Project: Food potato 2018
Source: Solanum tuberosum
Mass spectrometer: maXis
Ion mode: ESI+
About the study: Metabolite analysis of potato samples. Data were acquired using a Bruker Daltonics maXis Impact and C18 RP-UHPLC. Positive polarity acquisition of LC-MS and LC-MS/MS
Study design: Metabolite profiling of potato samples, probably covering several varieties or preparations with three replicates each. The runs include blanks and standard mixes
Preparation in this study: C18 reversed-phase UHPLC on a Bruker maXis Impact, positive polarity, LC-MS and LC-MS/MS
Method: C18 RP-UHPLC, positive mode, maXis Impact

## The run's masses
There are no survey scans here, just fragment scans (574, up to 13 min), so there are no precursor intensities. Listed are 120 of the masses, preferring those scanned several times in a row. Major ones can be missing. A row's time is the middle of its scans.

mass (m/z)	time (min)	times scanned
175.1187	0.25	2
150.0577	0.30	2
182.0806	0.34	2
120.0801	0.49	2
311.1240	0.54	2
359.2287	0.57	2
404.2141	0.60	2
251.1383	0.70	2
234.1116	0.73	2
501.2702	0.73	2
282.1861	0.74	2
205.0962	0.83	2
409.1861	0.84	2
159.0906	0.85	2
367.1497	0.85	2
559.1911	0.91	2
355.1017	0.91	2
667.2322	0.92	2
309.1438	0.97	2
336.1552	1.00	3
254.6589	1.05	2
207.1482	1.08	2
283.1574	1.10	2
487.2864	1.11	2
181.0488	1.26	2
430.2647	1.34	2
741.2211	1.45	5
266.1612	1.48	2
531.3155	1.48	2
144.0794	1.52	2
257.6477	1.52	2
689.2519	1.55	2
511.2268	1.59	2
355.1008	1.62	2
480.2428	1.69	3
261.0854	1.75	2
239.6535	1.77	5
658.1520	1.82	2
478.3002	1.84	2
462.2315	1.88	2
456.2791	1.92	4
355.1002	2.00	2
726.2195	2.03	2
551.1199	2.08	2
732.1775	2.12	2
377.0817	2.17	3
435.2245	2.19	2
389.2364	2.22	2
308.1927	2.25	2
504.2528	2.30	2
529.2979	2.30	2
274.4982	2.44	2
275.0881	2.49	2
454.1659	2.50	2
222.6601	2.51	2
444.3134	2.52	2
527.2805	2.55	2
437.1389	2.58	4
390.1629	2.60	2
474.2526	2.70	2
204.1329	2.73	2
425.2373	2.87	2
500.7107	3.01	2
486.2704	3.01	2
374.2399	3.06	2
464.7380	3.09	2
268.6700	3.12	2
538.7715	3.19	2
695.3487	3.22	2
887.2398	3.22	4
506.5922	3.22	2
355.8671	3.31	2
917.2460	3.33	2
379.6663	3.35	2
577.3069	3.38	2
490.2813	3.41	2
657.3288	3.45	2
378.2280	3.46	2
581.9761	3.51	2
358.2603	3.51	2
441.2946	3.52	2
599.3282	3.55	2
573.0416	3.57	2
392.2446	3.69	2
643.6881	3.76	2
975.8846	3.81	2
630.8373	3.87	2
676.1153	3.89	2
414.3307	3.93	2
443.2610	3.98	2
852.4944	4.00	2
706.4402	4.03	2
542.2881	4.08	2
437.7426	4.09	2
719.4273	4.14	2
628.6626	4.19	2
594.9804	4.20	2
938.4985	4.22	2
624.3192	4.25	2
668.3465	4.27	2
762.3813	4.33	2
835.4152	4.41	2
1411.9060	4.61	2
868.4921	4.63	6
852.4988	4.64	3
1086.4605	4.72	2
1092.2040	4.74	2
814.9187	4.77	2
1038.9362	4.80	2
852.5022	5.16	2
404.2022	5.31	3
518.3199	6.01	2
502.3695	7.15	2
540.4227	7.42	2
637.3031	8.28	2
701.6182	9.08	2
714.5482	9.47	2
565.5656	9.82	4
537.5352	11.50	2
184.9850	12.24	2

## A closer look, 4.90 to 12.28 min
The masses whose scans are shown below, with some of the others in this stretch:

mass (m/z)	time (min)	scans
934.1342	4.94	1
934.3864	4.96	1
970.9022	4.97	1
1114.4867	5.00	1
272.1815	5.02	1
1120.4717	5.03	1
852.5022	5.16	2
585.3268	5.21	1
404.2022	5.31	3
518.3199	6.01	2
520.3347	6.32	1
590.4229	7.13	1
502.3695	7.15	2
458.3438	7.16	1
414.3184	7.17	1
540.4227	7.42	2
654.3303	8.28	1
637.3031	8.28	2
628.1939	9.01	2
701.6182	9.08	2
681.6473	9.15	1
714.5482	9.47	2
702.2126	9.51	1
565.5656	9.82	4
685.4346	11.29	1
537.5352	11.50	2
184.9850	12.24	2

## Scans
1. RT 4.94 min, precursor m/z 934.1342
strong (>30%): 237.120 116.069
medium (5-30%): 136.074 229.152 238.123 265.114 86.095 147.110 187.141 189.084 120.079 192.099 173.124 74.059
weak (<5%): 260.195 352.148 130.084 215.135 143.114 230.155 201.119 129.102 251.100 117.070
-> Low-mass fragments fit 147.110 C6H15N2O2+, 116.069 C5H10NO2+, 86.095 C5H12N+, 74.059 C3H8NO+.

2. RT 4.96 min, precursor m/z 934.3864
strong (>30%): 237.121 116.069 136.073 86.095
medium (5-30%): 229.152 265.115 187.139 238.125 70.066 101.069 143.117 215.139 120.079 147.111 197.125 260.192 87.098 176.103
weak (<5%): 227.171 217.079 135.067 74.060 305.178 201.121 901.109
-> Low-mass fragments fit 116.069 C5H10NO2+, 101.069 C4H9N2O+, 86.095 C5H12N+, 70.066 C4H8N+.

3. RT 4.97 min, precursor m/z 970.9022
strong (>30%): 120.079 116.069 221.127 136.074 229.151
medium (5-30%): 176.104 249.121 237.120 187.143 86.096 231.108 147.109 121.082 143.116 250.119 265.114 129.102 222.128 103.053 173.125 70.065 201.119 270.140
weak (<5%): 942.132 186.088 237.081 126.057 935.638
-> Low-mass fragments fit 116.069 C5H10NO2+, 86.096 C5H12N+, 70.065 C4H8N+.

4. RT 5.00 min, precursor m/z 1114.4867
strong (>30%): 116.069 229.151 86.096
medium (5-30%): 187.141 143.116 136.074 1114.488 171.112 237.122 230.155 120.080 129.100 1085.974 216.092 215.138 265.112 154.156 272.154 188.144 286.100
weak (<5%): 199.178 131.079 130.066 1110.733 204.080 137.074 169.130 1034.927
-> Low-mass fragments fit 154.156 C10H20N+, 116.069 C5H10NO2+, 86.096 C5H12N+.

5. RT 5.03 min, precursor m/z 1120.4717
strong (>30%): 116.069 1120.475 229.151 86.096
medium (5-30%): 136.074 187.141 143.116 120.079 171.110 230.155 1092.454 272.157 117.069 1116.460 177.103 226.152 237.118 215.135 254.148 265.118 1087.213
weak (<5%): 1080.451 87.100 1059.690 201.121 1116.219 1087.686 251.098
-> Low-mass fragments fit 116.069 C5H10NO2+, 86.096 C5H12N+.

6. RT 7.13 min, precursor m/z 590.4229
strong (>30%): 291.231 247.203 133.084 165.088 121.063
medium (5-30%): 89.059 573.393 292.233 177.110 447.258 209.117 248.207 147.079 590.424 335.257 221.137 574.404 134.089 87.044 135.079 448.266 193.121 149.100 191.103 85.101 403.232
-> Tentatively CCCCCCCCCc1ccc(OCCOCCOCCOCCOCCOCCOCCOCCO)cc1 or a related isomer (C31H56O9, [M+NH4]+). (p = 0.52). Likely class: Benzene and substituted derivatives.
Candidates for C31H56O9 [M+NH4]+, with the chance of each: CCCCCCC(C)(C)c1ccc(OCCOCCOCCOCCOCCOCCOCCOCCO)cc1: 19%; CCCCCCCCCc1ccc(OCCOCCOCCOCCOCCOCCOCCOCCO)cc1: 19%; not listed: 62%
Peak assignments: 590.424 C31H60NO9+ precursor; 573.393 C31H57O9+ (loss of NH3); 447.258 C22H39O9+; 403.232 C20H35O8+; 291.231 C19H31O2+; 247.203 C17H27O+; 209.117 C12H17O3+; 193.121 C12H17O2+; 191.103 C12H15O2+; 165.088 C10H13O2+; 147.079 C10H11O+; 135.079 C9H11O+; 121.063 C8H9O+; 87.044 C4H7O2+; 85.101 C6H13+

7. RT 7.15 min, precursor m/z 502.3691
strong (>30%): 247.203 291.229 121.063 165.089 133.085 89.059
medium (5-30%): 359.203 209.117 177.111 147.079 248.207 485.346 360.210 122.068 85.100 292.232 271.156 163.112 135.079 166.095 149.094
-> Tentatively CCCCCCCCCc1ccc(OCCOCCOCCOCCOCCOCCO)cc1 or a related isomer (C27H48O7, [M+NH4]+). (p = 0.51). Likely class: Benzene and substituted derivatives.
Candidates for C27H48O7 [M+NH4]+, with the chance of each: CCCCCCCCCc1ccc(OCCOCCOCCOCCOCCOCCO)cc1: 37%; CCCCCCC(C)(C)c1ccc(OCCOCCOCCOCCOCCOCCO)cc1: 29%; CCC(C)CCC(CC)c1ccc(OCCOCCOCCOCCOCCOCCO)cc1: 4%; not listed: 30%
Peak assignments: 485.346 C27H49O7+ (loss of NH3); 359.203 C18H31O7+; 247.203 C17H27O+; 209.117 C12H17O3+; 165.089 C10H13O2+; 163.112 C11H15O+; 149.094 C10H13O+; 147.079 C10H11O+; 135.079 C9H11O+; 121.063 C8H9O+; 85.100 C6H13+

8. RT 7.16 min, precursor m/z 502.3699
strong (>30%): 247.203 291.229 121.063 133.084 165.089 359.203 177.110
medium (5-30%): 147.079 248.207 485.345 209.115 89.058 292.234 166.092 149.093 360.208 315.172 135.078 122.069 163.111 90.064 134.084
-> Tentatively CCCCCCCCCc1ccc(OCCOCCOCCOCCOCCOCCO)cc1 or a related isomer (C27H48O7, [M+NH4]+). (p = 0.51).
Candidates for C27H48O7 [M+NH4]+, with the chance of each: CCCCCCCCCc1ccc(OCCOCCOCCOCCOCCOCCO)cc1: 37%; CCCCCCC(C)(C)c1ccc(OCCOCCOCCOCCOCCOCCO)cc1: 29%; CCC(C)CCC(CC)c1ccc(OCCOCCOCCOCCOCCOCCO)cc1: 4%; not listed: 30%
Peak assignments: 485.345 C27H49O7+ (loss of NH3); 359.203 C18H31O7+; 247.203 C17H27O+; 209.115 C12H17O3+; 165.089 C10H13O2+; 163.111 C11H15O+; 149.093 C10H13O+; 147.079 C10H11O+; 135.078 C9H11O+; 121.063 C8H9O+

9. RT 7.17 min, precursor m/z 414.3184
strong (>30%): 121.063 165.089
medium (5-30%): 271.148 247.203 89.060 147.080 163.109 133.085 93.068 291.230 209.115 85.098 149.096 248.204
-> Likely formula C23H40O5 ([M+NH4]+, ion C23H44NO5+). (p = 0.97).
Peak assignments: 209.115 C12H17O3+; 165.089 C10H13O2+; 163.109 C11H15O+; 149.096 C10H13O+; 147.080 C10H11O+; 121.063 C8H9O+; 93.068 C7H9+

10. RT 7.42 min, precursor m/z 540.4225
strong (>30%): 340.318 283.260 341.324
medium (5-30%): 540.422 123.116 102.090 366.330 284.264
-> Likely formula C31H57NO6 ([M+H]+, ion C31H58NO6+). (p = 0.81). Likely class: Fatty Acyls.
Candidates for C31H57NO6 [M+H]+, with the chance of each: CCCCCCCCCCCCCCCC(=O)OCCN1C(C)(C)CC(OC(=O)CCC(=O)O)CC1(C)C (in silico): 23%; not listed: 77%
Peak assignments: 540.422 C31H58NO6+ precursor; 366.330 C23H44NO2+; 340.318 C21H42NO2+; 283.260 C18H35O2+; 123.116 C9H15+; 102.090 C5H12NO+

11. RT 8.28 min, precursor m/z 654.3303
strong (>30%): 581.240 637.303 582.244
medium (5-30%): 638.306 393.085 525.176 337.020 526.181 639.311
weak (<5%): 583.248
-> Candidate ion formulas, none certain: C35H48N3O9+ 0.21; C42H44N3O4+ 0.16. Losses from the precursor: NH3 to 637.303.

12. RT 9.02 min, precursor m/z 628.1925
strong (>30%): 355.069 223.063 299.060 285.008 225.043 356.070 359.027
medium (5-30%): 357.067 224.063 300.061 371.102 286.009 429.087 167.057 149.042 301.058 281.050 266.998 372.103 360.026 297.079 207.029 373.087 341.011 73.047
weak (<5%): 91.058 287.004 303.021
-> Likely siloxane background ion. (p = 0.95)

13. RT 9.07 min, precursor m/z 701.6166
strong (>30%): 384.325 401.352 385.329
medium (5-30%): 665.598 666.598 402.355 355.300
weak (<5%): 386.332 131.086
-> Ion formula probably C44H81N2O4+. (p = 0.67).
Candidates for C44H80N2O4 [M+H]+, with the chance of each: CCCCCCC(O)CCCCCCCCCCC(=O)NCc1cccc(CNC(=O)CCCCCCCCCCC(O)CCCCCC)c1: 28%; CCCCCCC(O)CCCCCCCCCCC(=O)NCc1ccc(CNC(=O)CCCCCCCCCCC(O)CCCCCC)cc1: 17%; CCCCCCCC(O)CCCCCCCCCC(=O)NCc1cccc(CNC(=O)CCCCCCCCCC(O)CCCCCCC)c1: 3%; not listed: 52%
Peak assignments: 665.598 C44H77N2O2+ (loss of 2 H2O); 401.352 C26H45N2O+; 384.325 C26H42NO+; 355.300 C25H39O+; 131.086 C10H11+

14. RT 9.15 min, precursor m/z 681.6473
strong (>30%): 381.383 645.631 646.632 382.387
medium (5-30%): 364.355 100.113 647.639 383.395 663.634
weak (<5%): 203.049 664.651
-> Tentatively CCCCCCC(O)CCCCCCCCCCC(=O)NCCCCCCNC(=O)CCCCCCCCCCC(O)CCCCCC or a related isomer (C42H84N2O4, [M+H]+). (p = 0.51). Likely class: Fatty Acyls.
Peak assignments: 663.634 C42H83N2O3+ (loss of H2O); 645.631 C42H81N2O2+ (loss of 2 H2O); 383.395 C24H51N2O+; 381.383 C24H49N2O+; 364.355 C24H46NO+; 100.113 C6H14N+

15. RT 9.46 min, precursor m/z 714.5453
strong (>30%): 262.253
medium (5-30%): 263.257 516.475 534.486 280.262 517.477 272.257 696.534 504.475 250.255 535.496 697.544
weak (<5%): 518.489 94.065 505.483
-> A weak lead: HexCer 34:2;O3, C40H75NO9, [M+H]+. (p = 0.53).
Peak assignments: 696.534 C40H74NO8+ (loss of H2O); 534.486 C34H64NO3+; 518.489 C34H64NO2+; 516.475 C34H62NO2+; 504.475 C33H62NO2+; 280.262 C18H34NO+; 272.257 C16H34NO2+; 262.253 C18H32N+; 94.065 C6H8N+

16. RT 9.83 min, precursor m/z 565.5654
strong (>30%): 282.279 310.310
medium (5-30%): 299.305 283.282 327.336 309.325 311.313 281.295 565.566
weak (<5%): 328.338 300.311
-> [M+H]+ of C36H72N2O2; probably N-[2-(hexadecanoylamino)ethyl]octadecanamide, CCCCCCCCCCCCCCCCCC(=O)NCCNC(=O)CCCCCCCCCCCCCCC or a near isomer. (p = 0.73). Likely class: Fatty Acyls.
Peak assignments: 565.566 C36H73N2O2+ precursor; 327.336 C20H43N2O+; 310.310 C20H40NO+; 309.325 C20H41N2+; 299.305 C18H39N2O+; 282.279 C18H36NO+; 281.295 C18H37N2+

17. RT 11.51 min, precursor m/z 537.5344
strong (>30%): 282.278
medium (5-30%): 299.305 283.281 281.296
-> Tentatively N-[2-(hexadecanoylamino)ethyl]hexadecanamide, CCCCCCCCCCCCCCCC(=O)NCCNC(=O)CCCCCCCCCCCCCCC or a related isomer (C34H68N2O2, [M+H]+). (p = 0.68). Likely class: Fatty Acyls.
Peak assignments: 299.305 C18H39N2O+; 282.278 C18H36NO+; 281.296 C18H37N2+

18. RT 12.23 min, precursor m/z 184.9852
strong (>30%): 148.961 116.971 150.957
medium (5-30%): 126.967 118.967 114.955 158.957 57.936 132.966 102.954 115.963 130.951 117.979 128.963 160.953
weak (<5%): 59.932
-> Likely inorganic or metal-containing ion. (p = 0.80)

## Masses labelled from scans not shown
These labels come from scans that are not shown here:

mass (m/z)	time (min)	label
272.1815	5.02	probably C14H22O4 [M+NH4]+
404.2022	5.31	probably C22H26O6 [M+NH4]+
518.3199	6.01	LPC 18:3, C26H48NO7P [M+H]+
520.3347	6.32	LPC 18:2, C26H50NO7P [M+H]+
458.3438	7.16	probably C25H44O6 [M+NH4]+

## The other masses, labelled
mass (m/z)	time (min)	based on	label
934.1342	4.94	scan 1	unknown
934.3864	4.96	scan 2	unknown
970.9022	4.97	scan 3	unknown
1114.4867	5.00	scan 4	unknown
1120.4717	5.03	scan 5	unknown
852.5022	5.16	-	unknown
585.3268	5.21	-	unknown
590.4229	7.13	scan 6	tentatively CCCCCCCCCc1ccc(OCCOCCOCCOCCOCCOCCOCCOCCO)cc1 or an isomer, C31H56O9 [M+NH4]+, usually a lab contaminant
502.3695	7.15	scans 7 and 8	tentatively CCCCCCCCCc1ccc(OCCOCCOCCOCCOCCOCCO)cc1 or an isomer, C27H48O7 [M+NH4]+, usually a lab contaminant
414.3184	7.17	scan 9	probably C23H40O5 [M+NH4]+
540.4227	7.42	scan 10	probably C31H57NO6 [M+H]+
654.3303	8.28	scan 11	unknown
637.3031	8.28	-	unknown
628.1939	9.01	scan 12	probably a siloxane background ion
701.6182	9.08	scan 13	tentatively C44H81N2O4+
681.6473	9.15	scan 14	tentatively CCCCCCC(O)CCCCCCCCCCC(=O)NCCCCCCNC(=O)CCCCCCCCCCC(O)CCCCCC or an isomer, C42H84N2O4 [M+H]+, usually a lab contaminant
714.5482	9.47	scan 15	tentatively HexCer 34:2;O3, C40H75NO9 [M+H]+
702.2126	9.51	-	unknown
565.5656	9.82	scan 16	likely N-[2-(hexadecanoylamino)ethyl]octadecanamide or an isomer, C36H72N2O2 [M+H]+, usually a lab contaminant
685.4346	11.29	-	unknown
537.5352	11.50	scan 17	tentatively N-[2-(hexadecanoylamino)ethyl]hexadecanamide or an isomer, C34H68N2O2 [M+H]+, usually a lab contaminant
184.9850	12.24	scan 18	probably an inorganic or metal-containing ion